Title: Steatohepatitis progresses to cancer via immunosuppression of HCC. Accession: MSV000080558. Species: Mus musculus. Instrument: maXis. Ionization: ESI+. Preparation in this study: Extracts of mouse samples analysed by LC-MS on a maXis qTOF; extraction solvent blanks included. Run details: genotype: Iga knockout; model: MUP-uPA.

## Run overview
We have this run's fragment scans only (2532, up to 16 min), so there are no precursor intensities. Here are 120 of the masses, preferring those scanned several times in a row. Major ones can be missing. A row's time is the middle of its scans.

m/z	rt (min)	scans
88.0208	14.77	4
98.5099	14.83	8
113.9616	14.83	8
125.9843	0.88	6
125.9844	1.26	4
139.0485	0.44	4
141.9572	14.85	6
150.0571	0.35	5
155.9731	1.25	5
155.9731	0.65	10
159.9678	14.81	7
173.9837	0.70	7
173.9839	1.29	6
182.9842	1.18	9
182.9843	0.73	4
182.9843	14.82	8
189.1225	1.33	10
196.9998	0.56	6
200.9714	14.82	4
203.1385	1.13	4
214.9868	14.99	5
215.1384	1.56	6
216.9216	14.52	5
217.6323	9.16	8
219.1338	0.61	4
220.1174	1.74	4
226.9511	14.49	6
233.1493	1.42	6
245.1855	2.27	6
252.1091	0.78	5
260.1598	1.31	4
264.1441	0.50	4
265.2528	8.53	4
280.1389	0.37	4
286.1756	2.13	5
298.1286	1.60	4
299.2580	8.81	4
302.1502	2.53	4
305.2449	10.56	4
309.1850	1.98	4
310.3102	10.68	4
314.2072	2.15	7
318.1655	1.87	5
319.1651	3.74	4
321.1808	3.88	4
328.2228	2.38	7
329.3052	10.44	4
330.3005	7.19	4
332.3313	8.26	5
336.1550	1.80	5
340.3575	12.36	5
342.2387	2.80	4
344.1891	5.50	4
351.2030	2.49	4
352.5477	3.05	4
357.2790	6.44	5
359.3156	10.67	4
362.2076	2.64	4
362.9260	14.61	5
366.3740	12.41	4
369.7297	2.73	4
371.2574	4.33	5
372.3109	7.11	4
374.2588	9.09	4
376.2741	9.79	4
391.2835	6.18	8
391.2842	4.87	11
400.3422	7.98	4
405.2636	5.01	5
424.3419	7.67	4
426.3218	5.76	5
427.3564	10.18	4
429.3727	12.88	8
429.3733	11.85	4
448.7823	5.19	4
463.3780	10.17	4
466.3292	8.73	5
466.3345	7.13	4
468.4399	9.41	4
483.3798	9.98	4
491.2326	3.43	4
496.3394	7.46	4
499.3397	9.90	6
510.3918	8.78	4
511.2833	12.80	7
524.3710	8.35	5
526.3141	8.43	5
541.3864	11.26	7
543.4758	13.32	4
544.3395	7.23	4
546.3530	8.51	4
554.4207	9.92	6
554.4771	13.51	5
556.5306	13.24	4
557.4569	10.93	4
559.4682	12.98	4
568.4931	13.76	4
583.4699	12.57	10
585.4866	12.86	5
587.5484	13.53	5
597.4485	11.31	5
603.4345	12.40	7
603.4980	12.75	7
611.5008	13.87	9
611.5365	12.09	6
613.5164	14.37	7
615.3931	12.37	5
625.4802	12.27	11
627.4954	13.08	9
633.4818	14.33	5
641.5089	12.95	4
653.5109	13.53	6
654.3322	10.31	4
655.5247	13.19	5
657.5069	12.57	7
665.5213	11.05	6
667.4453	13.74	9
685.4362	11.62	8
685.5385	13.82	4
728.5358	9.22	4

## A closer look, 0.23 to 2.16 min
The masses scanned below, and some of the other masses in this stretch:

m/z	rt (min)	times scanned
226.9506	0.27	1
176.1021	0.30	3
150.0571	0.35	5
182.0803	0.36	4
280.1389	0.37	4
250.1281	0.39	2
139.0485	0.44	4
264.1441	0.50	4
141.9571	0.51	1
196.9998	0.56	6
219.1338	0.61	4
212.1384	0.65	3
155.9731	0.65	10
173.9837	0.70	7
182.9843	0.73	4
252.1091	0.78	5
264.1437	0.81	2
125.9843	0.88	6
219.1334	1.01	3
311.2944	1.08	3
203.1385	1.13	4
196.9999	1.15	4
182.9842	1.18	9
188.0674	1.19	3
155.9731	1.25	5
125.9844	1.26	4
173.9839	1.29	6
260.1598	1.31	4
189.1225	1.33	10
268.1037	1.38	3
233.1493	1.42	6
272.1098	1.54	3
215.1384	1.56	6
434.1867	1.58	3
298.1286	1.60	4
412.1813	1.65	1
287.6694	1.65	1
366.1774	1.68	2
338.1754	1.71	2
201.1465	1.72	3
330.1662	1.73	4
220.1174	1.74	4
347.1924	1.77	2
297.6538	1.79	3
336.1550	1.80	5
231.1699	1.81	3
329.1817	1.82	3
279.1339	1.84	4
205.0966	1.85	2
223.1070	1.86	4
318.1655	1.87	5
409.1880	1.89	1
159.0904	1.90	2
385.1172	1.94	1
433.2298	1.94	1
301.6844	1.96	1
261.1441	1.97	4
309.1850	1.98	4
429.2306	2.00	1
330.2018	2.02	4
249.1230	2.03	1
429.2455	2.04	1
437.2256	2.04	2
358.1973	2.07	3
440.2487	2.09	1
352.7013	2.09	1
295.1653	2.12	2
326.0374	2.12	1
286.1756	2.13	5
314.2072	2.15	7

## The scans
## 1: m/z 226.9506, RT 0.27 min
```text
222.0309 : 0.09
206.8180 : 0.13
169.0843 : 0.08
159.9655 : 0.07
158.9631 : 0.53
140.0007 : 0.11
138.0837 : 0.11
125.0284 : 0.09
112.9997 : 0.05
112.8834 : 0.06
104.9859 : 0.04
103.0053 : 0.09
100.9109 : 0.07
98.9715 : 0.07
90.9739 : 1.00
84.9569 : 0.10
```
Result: Likely salt cluster ion. Confidence 0.80.

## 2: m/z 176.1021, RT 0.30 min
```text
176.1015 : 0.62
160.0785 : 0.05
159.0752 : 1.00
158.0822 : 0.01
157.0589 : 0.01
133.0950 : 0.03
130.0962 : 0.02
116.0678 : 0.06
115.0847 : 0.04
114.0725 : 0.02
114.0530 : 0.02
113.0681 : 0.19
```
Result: [M+H]+, C6H13N3O3, NC(=O)NCCCC(N)C(=O)O, Citrulline [level 2]. (Carboxylic acids and derivatives).
Peak formulas, by exact mass: 176.1015 C6H14N3O3+ precursor | 159.0752 C6H11N2O3+ loss of NH3 | 130.0962 C5H12N3O+ loss of CH2O2

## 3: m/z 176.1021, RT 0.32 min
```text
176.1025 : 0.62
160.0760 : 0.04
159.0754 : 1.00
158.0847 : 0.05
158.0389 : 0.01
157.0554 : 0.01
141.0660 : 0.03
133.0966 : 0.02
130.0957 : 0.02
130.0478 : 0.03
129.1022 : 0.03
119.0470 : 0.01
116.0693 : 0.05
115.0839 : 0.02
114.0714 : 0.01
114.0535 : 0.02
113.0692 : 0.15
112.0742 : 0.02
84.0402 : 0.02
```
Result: Citrulline, C6H13N3O3, [M+H]+, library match (level 2). SMILES C(CCNC(N)=O)C(N)C(=O)O Stereochemistry is not determined. (Organic acids and derivatives / Carboxylic acids and derivatives).
Peak formulas, by exact mass: 176.1025 C6H14N3O3+ precursor | 159.0754 C6H11N2O3+ loss of NH3 | 141.0660 C6H9N2O2+ loss of H2O + NH3 | 133.0966 C5H13N2O2+ loss of HNCO

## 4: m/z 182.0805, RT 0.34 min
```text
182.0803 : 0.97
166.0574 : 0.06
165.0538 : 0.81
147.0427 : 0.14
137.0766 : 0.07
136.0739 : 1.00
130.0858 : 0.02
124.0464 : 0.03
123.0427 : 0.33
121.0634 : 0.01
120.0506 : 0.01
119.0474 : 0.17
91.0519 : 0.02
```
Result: Tyrosine, C9H11NO3, [M+H]+, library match (level 2). SMILES NC(Cc1ccc(O)cc1)C(=O)O No standard was run, so an isomer is possible. Compound class: Organic acids and derivatives > Carboxylic acids and derivatives.
Peak formulas, by exact mass: 182.0803 C9H12NO3+ precursor | 165.0538 C9H9O3+ loss of NH3

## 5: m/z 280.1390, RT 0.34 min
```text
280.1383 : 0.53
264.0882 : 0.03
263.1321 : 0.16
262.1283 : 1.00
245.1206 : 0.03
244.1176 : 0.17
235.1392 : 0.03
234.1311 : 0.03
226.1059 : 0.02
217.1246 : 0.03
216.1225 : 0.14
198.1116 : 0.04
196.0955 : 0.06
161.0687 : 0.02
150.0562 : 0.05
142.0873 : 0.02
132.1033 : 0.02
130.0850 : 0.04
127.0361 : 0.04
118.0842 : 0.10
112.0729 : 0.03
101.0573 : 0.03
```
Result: Ion C11H22NO7+, likely [M+H]+ of C11H21NO7; structure open. Confidence 0.98. Likely class: Carboxylic acids and derivatives.
Peak formulas, by exact mass: 280.1383 C11H22NO7+ precursor | 262.1283 C11H20NO6+ loss of H2O | 244.1176 C11H18NO5+ loss of 2 H2O | 216.1225 C10H18NO4+ loss of CH2O2 + H2O | 196.0955 C10H14NO3+ | 130.0850 C6H12NO2+
Ranked candidates for C11H21NO7 [M+H]+: N-(1-Deoxy-1-fructosyl)valine, CC(C)C(NCC1(O)OC(CO)C(O)C1O)C(=O)O 0.23 | CC(C)C(NCC(=O)C(O)C(O)C(O)CO)C(=O)O 0.12 | N-(1-deoxy-fructopyranos-1-yl)-valine betaine, CC(C)C(NCC1(O)OCC(O)C(O)C1O)C(=O)O 0.09 | CC(C)C(NC(C=O)C(O)C(O)C(O)CO)C(=O)O 0.07 | other 0.49

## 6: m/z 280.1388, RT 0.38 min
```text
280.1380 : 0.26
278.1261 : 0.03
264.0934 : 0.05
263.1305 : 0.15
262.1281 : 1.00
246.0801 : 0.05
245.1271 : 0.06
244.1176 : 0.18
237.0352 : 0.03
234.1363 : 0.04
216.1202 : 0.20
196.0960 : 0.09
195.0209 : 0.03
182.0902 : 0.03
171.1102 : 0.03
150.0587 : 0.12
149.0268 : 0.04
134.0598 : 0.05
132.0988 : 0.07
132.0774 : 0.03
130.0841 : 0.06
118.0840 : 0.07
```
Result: Ion C11H22NO7+, likely [M+H]+ of C11H21NO7; structure open. Confidence 0.95. Likely class: Carboxylic acids and derivatives.
Peak formulas, by exact mass: 280.1380 C11H22NO7+ precursor | 262.1281 C11H20NO6+ loss of H2O | 244.1176 C11H18NO5+ loss of 2 H2O | 196.0960 C10H14NO3+ | 134.0598 C8H8NO+
Ranked candidates for C11H21NO7 [M+H]+: N-(1-Deoxy-1-fructosyl)valine, CC(C)C(NCC1(O)OC(CO)C(O)C1O)C(=O)O 0.22 | CC(C)C(NCC(=O)C(O)C(O)C(O)CO)C(=O)O 0.12 | N-(1-deoxy-fructopyranos-1-yl)-valine betaine, CC(C)C(NCC1(O)OCC(O)C(O)C1O)C(=O)O 0.09 | CC(C)C(NC(C=O)C(O)C(O)C(O)CO)C(=O)O 0.07 | other 0.50

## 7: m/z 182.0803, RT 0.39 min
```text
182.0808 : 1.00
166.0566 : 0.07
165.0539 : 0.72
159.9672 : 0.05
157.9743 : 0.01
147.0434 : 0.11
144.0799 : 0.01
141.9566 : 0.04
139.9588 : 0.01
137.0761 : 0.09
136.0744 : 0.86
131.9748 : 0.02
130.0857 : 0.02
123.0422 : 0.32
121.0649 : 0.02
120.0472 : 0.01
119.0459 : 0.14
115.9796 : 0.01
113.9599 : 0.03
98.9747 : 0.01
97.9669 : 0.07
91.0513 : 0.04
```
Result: C9H11NO3, seen as [M+H]+. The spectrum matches Tyrosine, c1cc(CC(N)C(=O)O)ccc1O (MSI level 2). Belongs to Organic acids and derivatives / Carboxylic acids and derivatives.
Peak formulas, by exact mass: 182.0808 C9H12NO3+ precursor | 165.0539 C9H9O3+ loss of NH3 | 147.0434 C9H7O2+ loss of H2O + NH3 | 136.0744 C8H10NO+ loss of CH2O2 | 121.0649 C8H9O+ loss of CH3NO2

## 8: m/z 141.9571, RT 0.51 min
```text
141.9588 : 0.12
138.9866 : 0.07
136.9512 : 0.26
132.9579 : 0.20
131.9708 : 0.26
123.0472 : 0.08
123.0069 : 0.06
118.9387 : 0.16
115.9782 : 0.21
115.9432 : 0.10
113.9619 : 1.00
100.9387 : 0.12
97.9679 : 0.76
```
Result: Likely inorganic or metal-containing ion. Confidence 0.80.

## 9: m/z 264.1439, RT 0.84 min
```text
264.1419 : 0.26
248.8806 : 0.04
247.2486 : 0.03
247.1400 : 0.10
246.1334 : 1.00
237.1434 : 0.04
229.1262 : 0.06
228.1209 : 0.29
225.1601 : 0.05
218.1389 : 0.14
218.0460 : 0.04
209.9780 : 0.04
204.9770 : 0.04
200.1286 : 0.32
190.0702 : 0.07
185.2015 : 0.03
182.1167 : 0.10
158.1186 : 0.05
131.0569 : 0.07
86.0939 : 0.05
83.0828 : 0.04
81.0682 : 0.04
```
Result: Ion C11H22NO6+, likely [M+H]+ of C11H21NO6; structure open. Confidence 0.95. Likely class: Carboxylic acids and derivatives.
Peak formulas, by exact mass: 264.1419 C11H22NO6+ precursor | 246.1334 C11H20NO5+ loss of H2O | 218.1389 C10H20NO4+ loss of CH2O2 | 200.1286 C10H18NO3+ loss of CH2O2 + H2O | 190.0702 C7H12NO5+ loss of C4H10O | 182.1167 C10H16NO2+
Ranked candidates for C11H21NO6 [M+H]+: CC(C)CC(NCC(=O)C(O)C(O)CO)C(=O)O 0.19 | CC(C)CC(NCC1(O)OCC(O)C1O)C(=O)O (in silico) 0.11 | CCC(C)C(NCC(=O)C(O)C(O)CO)C(=O)O 0.04 | other 0.66

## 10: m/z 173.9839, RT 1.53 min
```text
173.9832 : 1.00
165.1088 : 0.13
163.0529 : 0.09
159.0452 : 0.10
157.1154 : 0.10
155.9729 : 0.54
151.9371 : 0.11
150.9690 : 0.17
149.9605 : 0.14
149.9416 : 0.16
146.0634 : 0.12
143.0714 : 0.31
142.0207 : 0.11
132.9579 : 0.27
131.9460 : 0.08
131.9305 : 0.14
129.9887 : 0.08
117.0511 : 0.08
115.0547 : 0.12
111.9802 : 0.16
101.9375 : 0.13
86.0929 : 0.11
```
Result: Likely inorganic or metal-containing ion. This scan alone may not settle the call. Confidence 0.78.

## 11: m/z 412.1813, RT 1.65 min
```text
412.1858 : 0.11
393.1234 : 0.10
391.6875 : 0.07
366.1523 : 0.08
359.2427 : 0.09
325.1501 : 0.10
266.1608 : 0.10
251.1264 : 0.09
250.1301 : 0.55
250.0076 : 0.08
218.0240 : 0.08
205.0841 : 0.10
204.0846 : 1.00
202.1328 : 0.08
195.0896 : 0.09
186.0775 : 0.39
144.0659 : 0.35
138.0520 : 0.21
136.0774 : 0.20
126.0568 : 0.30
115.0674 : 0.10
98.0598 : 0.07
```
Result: Ion formula C16H30NO11+; adduct and structure open. This scan alone may not settle the call.

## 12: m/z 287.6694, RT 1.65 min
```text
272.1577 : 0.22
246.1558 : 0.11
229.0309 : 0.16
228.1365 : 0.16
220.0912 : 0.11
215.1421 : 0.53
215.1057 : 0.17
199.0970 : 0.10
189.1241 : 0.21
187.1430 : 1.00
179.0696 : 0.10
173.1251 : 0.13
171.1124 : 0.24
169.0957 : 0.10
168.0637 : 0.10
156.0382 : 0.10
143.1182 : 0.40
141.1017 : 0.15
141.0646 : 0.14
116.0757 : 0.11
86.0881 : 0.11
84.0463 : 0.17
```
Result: Not annotated.

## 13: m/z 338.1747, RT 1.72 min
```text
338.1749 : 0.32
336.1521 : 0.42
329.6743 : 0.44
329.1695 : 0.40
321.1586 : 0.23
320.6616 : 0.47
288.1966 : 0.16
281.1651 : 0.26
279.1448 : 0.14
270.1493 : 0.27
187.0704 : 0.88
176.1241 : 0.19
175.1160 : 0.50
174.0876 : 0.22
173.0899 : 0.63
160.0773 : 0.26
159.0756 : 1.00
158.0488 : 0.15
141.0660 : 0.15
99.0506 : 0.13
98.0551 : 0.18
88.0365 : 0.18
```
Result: Tentative composition C21H24NO3+. Some main peaks are unassigned, so the spectrum may be mixed.

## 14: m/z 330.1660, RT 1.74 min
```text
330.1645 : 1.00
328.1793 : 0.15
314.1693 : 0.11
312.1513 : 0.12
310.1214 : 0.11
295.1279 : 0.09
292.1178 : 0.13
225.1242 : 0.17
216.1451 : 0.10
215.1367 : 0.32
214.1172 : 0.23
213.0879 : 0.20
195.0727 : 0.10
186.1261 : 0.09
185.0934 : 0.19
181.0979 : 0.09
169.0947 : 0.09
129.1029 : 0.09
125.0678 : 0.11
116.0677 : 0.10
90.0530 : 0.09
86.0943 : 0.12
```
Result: Tentative composition C14H24N3O6+.

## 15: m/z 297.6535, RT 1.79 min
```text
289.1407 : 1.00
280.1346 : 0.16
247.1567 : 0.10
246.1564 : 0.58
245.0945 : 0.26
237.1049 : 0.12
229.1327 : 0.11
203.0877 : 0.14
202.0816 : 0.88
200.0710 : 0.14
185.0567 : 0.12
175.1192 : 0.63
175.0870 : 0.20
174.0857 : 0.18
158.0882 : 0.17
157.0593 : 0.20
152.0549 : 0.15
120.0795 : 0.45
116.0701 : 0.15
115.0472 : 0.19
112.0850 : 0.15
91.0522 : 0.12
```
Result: Unknown.

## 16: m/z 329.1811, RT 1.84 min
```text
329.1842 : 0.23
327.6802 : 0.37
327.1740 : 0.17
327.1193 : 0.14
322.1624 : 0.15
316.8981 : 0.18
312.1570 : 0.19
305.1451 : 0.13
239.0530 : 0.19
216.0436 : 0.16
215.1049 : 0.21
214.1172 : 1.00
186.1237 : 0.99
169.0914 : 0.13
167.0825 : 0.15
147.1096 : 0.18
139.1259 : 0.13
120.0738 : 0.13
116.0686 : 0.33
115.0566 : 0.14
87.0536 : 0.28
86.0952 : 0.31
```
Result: Ion C14H25N4O5+, likely [M+H]+ of C14H24N4O5; structure open. This scan alone may not settle the call. Confidence 0.80.
Peak formulas, by exact mass: 329.1842 C14H25N4O5+ precursor | 312.1570 C14H22N3O5+ loss of NH3 | 215.1049 C12H13N3O+• | 214.1172 C9H16N3O3+ | 186.1237 C8H16N3O2+ | 167.0825 C8H11N2O2+ | 86.0952 C5H12N+

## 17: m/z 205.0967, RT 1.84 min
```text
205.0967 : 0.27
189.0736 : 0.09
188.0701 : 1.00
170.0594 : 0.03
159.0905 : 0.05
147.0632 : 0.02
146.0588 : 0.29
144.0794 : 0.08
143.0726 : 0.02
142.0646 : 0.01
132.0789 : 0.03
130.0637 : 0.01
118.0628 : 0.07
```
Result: [M+H]+, C11H12N2O2, NC(Cc1c[nH]c2ccccc12)C(=O)O, Tryptophan [level 2] The isomer O=C(O)CNCc1c[nH]c2ccccc12 fits about as well. Class: Organoheterocyclic compounds / Indoles and derivatives.
Peak formulas, by exact mass: 205.0967 C11H13N2O2+ precursor | 188.0701 C11H10NO2+ loss of NH3 | 170.0594 C11H8NO+ loss of H2O + NH3 | 159.0905 C10H11N2+ loss of CH2O2 | 146.0588 C9H8NO+ loss of C2H5NO | 142.0646 C10H8N+ loss of CH5NO2

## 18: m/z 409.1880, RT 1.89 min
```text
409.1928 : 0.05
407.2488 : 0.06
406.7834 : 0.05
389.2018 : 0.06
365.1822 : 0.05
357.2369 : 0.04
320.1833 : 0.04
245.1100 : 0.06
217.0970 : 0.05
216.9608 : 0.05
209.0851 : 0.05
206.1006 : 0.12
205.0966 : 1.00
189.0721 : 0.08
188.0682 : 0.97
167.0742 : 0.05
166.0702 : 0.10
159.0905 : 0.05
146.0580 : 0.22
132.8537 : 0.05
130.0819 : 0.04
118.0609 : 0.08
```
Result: Comes out with scan 17, and together they fit one molecule, C11H12N2O2, as [M+H]+ there and [2M+H]+ here. That would make the ion C22H25N4O4+.
Peak formulas, by exact mass: 217.0970 C12H13N2O2+ | 205.0966 C11H13N2O2+ | 188.0682 C9H8N4O+• | 159.0905 C10H11N2+ | 118.0609 C3H8N3O2+

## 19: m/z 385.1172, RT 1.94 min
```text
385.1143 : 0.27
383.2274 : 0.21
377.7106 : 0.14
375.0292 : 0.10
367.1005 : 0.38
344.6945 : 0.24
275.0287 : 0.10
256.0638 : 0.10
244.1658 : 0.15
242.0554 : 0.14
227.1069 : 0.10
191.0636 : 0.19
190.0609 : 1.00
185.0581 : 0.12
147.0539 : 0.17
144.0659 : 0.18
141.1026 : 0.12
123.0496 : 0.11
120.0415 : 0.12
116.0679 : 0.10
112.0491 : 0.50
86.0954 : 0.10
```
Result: Low-mass fragments fit 144.0659 C6H10NO3+, 141.1026 C7H13N2O+, 86.0954 C5H12N+.

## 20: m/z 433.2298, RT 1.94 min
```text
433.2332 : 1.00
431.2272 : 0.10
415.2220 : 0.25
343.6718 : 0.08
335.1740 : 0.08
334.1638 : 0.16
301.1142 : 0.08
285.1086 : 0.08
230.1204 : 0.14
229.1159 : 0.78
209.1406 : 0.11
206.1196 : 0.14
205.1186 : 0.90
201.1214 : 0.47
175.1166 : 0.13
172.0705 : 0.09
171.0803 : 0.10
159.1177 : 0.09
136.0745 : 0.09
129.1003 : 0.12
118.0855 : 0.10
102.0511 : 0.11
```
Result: Low-mass fragments fit 172.0705 C6H10N3O3+, 159.1177 C12H15+, 118.0855 C5H12NO2+.

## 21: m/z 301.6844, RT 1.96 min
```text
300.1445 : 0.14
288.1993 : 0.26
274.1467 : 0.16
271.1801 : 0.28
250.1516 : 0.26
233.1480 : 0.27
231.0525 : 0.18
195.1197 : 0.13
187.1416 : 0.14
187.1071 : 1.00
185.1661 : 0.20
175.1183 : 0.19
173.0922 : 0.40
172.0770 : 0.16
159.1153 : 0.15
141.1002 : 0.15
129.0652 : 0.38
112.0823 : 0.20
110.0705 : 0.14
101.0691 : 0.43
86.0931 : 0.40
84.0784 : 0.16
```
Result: No confident match or formula.

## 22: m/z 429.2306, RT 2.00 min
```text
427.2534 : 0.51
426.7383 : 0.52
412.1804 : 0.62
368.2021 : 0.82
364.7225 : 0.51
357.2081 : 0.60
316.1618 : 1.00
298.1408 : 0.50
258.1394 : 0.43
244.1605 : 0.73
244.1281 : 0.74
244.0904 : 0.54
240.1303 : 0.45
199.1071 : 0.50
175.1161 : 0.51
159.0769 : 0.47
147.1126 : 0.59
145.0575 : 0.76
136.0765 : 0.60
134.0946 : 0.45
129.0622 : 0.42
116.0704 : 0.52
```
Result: Tentative composition C19H33N4O7+. This scan alone may not settle the call.

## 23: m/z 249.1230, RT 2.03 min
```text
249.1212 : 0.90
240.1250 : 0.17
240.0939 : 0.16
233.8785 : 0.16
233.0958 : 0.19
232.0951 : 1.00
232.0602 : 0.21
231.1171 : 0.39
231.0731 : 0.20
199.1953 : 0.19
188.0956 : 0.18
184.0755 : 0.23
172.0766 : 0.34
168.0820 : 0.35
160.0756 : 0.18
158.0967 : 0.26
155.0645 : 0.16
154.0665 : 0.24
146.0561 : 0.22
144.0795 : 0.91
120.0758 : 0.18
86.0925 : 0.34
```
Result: Ion C13H17N2O3+, likely [M+H]+ of C13H16N2O3; structure open.

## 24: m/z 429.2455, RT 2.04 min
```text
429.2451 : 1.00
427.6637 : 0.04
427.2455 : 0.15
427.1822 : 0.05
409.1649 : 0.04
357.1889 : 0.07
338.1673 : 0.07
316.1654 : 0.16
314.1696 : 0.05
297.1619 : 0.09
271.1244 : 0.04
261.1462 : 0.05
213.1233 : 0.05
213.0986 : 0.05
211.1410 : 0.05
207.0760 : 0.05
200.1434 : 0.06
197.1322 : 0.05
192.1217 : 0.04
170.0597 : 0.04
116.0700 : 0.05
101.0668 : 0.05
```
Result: Low-mass fragments fit 116.0700 C5H10NO2+.

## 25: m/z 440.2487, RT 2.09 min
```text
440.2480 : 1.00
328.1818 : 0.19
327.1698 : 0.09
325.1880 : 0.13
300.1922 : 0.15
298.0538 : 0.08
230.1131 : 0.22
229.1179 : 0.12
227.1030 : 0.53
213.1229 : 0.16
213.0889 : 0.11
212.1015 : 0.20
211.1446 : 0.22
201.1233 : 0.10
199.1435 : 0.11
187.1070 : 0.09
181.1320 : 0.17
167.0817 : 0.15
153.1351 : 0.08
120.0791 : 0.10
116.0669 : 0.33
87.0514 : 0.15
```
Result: Ion C20H34N5O6+, likely [M+H]+ of C20H33N5O6; structure open. Confidence 0.80.
Peak formulas, by exact mass: 440.2480 C20H34N5O6+ precursor | 327.1698 C19H23N2O3+ | 300.1922 C14H26N3O4+ | 230.1131 C9H16N3O4+ | 229.1179 C10H17N2O4+ | 227.1030 C10H15N2O4+ | 213.1229 C10H17N2O3+ | 213.0889 C12H11N3O+• | 212.1015 C9H14N3O3+ | 211.1446 C11H19N2O2+ | 201.1233 C9H17N2O3+ | 199.1435 C10H19N2O2+ | 187.1070 C8H15N2O3+ | 181.1320 C8H15N5+• | 167.0817 C8H11N2O2+

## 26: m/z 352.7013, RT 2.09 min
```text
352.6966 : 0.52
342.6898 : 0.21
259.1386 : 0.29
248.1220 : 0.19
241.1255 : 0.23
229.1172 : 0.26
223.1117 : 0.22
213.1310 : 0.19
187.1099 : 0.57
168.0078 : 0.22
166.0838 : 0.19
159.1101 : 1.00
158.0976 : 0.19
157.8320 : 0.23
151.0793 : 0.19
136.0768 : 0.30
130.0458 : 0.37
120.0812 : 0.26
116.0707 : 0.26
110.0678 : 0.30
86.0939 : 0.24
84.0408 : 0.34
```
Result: Low-mass fragments fit 120.0812 C8H10N+, 116.0707 C5H10NO2+. Often a marker: 120.0812 (phenylalanine immonium); isomers are possible.

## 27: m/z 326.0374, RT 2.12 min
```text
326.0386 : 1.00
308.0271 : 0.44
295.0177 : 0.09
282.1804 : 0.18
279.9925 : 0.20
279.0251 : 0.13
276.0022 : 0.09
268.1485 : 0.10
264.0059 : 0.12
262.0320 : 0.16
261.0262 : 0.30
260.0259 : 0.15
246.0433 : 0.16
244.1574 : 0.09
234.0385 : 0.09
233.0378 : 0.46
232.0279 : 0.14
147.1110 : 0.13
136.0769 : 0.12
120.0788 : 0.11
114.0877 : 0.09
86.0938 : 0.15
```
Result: [M+H]+ of C11H11N5O3S2, probably Urothion, CSc1c(C(O)CO)sc2nc3nc(N)[nH]c(=O)c3nc12.

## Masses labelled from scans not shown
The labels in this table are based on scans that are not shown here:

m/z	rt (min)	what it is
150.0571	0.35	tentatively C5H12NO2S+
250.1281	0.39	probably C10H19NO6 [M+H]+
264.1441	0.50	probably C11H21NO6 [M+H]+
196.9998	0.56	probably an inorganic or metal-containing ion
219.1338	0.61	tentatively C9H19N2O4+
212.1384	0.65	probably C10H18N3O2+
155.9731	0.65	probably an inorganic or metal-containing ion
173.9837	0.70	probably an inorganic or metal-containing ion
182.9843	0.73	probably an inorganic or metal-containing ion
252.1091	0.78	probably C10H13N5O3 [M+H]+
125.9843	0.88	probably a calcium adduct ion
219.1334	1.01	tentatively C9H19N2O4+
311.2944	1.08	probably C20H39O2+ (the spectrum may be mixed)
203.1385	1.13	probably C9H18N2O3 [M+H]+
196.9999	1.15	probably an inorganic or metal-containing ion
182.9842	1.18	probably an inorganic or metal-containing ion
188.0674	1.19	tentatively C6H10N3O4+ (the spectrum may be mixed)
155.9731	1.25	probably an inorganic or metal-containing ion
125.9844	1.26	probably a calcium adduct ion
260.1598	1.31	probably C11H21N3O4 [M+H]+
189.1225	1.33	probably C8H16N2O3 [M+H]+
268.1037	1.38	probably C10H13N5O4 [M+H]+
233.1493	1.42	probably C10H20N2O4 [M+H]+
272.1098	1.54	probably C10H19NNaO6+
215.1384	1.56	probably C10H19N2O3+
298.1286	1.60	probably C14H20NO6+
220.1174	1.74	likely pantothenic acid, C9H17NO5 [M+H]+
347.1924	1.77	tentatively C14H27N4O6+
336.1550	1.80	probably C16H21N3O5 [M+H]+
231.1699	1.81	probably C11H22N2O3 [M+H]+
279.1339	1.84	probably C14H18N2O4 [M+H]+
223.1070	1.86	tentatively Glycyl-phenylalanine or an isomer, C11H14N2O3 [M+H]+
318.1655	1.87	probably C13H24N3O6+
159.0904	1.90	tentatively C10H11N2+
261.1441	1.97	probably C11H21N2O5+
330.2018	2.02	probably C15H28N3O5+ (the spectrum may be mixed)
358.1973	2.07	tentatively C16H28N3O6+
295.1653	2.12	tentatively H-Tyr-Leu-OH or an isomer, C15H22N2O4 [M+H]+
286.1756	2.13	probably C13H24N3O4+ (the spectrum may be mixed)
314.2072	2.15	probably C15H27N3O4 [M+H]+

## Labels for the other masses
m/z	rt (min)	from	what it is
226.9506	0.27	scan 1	probably a salt cluster ion
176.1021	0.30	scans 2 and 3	putatively Citrulline, C6H13N3O3 [M+H]+
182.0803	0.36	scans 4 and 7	putatively Tyrosine, C9H11NO3 [M+H]+
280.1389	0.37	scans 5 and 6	probably C11H21NO7 [M+H]+
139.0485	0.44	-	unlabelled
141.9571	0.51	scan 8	probably an inorganic or metal-containing ion
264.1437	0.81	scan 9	probably C11H21NO6 [M+H]+
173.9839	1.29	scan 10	probably an inorganic or metal-containing ion
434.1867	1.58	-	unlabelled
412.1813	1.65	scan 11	probably C16H30NO11+
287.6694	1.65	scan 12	unlabelled
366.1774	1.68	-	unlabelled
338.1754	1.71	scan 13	tentatively C21H24NO3+ (the spectrum may be mixed)
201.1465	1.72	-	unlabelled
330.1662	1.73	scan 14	tentatively C14H24N3O6+
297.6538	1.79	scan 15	unlabelled
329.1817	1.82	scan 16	probably C14H24N4O5 [M+H]+
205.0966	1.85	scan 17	putatively Tryptophan or an isomer, C11H12N2O2 [M+H]+
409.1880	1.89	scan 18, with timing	probably [2M+H]+ of the molecule that gives 205.0966 (putatively Tryptophan or an isomer)
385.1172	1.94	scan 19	unlabelled
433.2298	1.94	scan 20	unlabelled
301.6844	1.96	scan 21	unlabelled
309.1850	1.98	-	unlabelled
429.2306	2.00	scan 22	tentatively C19H33N4O7+
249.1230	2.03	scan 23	probably C13H16N2O3 [M+H]+
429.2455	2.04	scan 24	unlabelled
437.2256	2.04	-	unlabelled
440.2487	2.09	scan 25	probably C20H33N5O6 [M+H]+
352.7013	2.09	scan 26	unlabelled
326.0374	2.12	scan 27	likely Urothion, C11H11N5O3S2 [M+H]+

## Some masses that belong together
- At 1.85 min, 2 masses probably come from one molecule, putatively Tryptophan or an isomer (C11H12N2O2): 205.0966 [M+H]+ and 409.1880 [2M+H]+.